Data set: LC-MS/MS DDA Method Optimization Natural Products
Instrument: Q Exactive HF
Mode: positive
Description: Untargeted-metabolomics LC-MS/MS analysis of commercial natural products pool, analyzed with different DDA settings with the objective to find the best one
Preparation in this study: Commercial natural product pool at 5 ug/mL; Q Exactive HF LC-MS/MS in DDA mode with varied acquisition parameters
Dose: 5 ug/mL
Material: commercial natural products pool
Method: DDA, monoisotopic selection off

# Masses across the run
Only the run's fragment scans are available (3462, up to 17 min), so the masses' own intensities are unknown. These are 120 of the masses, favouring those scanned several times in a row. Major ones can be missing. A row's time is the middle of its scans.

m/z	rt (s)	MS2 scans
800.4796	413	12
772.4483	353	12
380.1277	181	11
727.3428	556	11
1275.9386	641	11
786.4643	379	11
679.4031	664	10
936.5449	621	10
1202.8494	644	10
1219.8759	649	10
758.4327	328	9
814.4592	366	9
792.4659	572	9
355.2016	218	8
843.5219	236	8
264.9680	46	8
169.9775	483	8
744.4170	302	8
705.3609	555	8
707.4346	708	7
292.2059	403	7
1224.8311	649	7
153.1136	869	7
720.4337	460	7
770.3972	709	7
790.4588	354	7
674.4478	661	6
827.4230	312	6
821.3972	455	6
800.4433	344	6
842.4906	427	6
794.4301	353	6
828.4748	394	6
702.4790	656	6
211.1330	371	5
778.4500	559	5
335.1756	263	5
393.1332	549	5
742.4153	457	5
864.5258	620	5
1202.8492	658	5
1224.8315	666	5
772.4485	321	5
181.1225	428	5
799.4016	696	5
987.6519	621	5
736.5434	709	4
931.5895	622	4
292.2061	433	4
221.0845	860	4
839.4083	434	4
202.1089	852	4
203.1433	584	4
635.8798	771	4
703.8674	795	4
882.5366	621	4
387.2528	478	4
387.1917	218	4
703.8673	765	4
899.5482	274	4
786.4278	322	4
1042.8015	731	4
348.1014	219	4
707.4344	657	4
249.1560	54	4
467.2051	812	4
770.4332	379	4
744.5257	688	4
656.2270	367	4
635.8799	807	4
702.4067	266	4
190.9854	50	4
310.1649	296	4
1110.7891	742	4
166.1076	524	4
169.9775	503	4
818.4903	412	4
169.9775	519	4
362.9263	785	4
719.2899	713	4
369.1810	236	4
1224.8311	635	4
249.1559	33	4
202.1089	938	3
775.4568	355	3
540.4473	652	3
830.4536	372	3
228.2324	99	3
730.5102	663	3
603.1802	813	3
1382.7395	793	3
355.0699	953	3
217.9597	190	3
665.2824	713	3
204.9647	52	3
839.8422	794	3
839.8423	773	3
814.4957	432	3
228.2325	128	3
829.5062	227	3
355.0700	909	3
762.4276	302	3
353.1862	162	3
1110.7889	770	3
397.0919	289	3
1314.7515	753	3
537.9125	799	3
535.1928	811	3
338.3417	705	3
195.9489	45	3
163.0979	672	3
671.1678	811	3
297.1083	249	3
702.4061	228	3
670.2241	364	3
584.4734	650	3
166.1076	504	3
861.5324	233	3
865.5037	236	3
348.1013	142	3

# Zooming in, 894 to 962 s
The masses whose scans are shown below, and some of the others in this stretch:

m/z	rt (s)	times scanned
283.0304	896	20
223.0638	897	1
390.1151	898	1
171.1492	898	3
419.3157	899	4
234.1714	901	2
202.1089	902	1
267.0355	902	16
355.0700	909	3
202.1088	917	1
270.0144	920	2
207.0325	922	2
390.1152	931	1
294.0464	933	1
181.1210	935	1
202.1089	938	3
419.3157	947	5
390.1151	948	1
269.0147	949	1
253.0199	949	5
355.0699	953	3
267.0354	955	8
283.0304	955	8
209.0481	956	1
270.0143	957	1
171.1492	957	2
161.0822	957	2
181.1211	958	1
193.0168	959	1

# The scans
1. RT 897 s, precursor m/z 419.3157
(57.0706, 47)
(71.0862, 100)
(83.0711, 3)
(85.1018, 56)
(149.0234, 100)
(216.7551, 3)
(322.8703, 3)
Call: Ion C26H43O4+, likely [M+H]+ of C26H42O4; structure open. Class: Benzene and substituted derivatives.
Fragment ions:
- 149.0234 C8H5O3+
- 85.1018 C6H13+
- 71.0862 C5H11+
- 57.0706 C4H9+

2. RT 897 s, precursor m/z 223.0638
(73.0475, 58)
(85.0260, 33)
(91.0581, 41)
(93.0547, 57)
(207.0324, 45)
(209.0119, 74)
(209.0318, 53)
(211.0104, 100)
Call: Reads as siloxane background ion. A better scan would help confirm this.

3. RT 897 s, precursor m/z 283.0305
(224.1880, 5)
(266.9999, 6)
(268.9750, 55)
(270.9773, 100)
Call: Reads as inorganic or metal-containing ion.

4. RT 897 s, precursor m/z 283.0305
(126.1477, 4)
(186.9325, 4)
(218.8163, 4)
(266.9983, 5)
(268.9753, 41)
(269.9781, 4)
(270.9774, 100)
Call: Reads as inorganic or metal-containing ion.

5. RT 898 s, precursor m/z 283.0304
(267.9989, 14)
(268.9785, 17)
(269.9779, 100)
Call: Reads as inorganic or metal-containing ion. A better scan would help confirm this.

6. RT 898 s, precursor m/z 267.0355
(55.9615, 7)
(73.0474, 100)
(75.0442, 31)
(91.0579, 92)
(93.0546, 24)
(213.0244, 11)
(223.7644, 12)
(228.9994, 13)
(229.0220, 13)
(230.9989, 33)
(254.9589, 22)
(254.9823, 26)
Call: Reads as metal adduct ion.

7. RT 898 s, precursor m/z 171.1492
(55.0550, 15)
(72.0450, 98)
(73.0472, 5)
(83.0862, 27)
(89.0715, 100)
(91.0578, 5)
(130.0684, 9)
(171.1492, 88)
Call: Ion C9H19N2O+, likely [M+H]+ of C9H18N2O; structure open.
Fragment ions:
- 171.1492 precursor
- 89.0715 C3H9N2O+
- 83.0862 C6H11+
- 72.0450 C3H6NO+
- 55.0550 C4H7+
Structure candidates for C9H18N2O [M+H]+, most likely first:
- 3-Cyclohexyl-1,1-dimethylurea, CN(C)C(=O)NC1CCCCC1: 0.15
- not listed: 0.85

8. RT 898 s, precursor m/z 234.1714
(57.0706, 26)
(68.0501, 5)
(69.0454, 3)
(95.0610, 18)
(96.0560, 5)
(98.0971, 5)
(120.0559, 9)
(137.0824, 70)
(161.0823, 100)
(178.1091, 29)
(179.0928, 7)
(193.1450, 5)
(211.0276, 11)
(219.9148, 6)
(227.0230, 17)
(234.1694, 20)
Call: Ion C12H20N5+, likely [M+H]+ of C12H19N5; structure open.
Fragment ions:
- 234.1694 precursor
- 193.1450 C10H17N4+
- 178.1091 C8H12N5+
- 161.0823 C8H9N4+
- 137.0824 C6H9N4+
- 120.0559 C6H6N3+
- 98.0971 C6H12N+
- 96.0560 C4H6N3+
- 95.0610 C5H7N2+
- 68.0501 C4H6N+
- 57.0706 C4H9+

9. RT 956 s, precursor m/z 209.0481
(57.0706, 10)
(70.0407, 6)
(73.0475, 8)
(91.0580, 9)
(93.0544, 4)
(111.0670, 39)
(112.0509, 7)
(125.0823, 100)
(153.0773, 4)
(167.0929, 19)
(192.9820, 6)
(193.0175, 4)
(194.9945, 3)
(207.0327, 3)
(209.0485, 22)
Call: Reads as metal adduct ion. A better scan would help confirm this.

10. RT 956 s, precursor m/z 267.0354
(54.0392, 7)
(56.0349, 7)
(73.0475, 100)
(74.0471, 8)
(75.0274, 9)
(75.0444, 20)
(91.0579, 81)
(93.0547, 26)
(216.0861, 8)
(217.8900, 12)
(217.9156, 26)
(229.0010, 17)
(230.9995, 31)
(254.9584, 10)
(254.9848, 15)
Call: Reads as metal adduct ion.

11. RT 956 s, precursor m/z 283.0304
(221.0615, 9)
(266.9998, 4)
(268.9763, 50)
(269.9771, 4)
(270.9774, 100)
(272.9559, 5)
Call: Reads as inorganic or metal-containing ion.

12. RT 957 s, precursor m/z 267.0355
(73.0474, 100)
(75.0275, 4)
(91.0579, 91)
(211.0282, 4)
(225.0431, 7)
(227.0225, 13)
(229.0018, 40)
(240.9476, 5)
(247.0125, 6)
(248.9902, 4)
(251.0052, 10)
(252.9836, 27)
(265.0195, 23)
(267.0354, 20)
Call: Reads as metal adduct ion. A better scan would help confirm this.

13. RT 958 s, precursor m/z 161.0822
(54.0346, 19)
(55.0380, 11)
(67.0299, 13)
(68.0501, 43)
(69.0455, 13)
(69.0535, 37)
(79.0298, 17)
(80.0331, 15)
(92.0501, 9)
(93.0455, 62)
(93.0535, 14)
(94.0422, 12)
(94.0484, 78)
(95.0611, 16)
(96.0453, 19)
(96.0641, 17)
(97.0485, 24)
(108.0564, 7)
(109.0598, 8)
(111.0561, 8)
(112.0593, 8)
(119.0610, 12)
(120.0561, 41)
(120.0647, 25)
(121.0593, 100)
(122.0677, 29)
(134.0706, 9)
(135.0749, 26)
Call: Ion formula probably C8H9N4+. Some main peaks are unassigned, so the spectrum may be mixed.

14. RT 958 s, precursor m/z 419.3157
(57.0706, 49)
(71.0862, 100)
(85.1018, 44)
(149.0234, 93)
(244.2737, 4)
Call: Ion C26H43O4+, likely [M+H]+ of C26H42O4; structure open. Class: Benzene and substituted derivatives.
Fragment ions:
- 149.0234 C8H5O3+
- 85.1018 C6H13+
- 71.0862 C5H11+
- 57.0706 C4H9+

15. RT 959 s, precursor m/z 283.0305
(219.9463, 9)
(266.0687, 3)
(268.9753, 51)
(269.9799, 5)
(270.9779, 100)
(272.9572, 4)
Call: Reads as inorganic or metal-containing ion.

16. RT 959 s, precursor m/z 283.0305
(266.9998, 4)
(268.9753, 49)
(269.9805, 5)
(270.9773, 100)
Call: Reads as inorganic or metal-containing ion.

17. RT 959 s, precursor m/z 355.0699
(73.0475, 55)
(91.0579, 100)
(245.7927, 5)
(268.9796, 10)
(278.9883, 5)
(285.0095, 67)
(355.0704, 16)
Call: Reads as siloxane background ion.

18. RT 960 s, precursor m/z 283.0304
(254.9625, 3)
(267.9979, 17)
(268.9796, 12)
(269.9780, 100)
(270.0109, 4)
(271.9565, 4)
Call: Reads as inorganic or metal-containing ion. A better scan would help confirm this.

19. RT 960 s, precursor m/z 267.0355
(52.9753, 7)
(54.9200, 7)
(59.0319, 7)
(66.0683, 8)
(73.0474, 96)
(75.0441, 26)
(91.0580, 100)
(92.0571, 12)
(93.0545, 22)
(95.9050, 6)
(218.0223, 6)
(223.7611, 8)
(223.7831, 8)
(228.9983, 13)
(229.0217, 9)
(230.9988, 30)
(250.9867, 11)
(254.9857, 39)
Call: Reads as metal adduct ion.

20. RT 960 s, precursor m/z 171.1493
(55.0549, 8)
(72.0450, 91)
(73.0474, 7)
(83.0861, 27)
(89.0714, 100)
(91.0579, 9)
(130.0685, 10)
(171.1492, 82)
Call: Ion C9H19N2O+, likely [M+H]+ of C9H18N2O; structure open.
Fragment ions:
- 171.1492 precursor
- 89.0714 C3H9N2O+
- 83.0861 C6H11+
- 72.0450 C3H6NO+
- 55.0549 C4H7+
Structure candidates for C9H18N2O [M+H]+, most likely first:
- 3-Cyclohexyl-1,1-dimethylurea, CN(C)C(=O)NC1CCCCC1: 0.15
- not listed: 0.85

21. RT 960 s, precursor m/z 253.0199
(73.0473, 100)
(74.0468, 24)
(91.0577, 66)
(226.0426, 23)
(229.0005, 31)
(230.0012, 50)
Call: Probably not a sample metabolite as such: iron adduct ion, FeC7H17O4S+. A better scan would help confirm this.

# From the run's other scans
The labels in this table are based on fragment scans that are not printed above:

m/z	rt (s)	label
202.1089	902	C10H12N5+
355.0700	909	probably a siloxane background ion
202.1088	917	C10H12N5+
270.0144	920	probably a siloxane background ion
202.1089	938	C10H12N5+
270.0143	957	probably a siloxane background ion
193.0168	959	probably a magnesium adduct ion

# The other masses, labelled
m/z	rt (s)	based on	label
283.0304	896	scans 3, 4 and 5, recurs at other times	probably an inorganic or metal-containing ion (perhaps background, or a peak's tail)
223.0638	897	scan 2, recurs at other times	probably a siloxane background ion (perhaps background, or a peak's tail)
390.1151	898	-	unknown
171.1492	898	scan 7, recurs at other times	probably C9H18N2O [M+H]+ (perhaps background, or a peak's tail)
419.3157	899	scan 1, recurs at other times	probably C26H42O4 [M+H]+ (perhaps background, or a peak's tail)
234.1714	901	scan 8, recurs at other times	probably C12H19N5 [M+H]+ (perhaps background, or a peak's tail)
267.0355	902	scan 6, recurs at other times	probably a metal adduct ion (perhaps background, or a peak's tail)
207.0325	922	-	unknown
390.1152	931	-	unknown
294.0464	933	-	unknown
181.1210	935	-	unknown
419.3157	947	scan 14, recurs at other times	probably C26H42O4 [M+H]+ (perhaps background, or a peak's tail)
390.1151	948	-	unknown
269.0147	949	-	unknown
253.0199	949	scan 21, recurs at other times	probably an iron adduct ion (perhaps background, or a peak's tail)
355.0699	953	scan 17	probably a siloxane background ion
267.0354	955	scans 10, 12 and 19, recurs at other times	probably a metal adduct ion (perhaps background, or a peak's tail)
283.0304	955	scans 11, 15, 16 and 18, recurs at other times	probably an inorganic or metal-containing ion (perhaps background, or a peak's tail)
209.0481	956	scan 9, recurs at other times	probably a metal adduct ion (perhaps background, or a peak's tail)
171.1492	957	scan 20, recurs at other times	probably C9H18N2O [M+H]+ (perhaps background, or a peak's tail)
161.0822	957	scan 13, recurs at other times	tentatively C8H9N4+ (the spectrum may be mixed) (perhaps background, or a peak's tail)
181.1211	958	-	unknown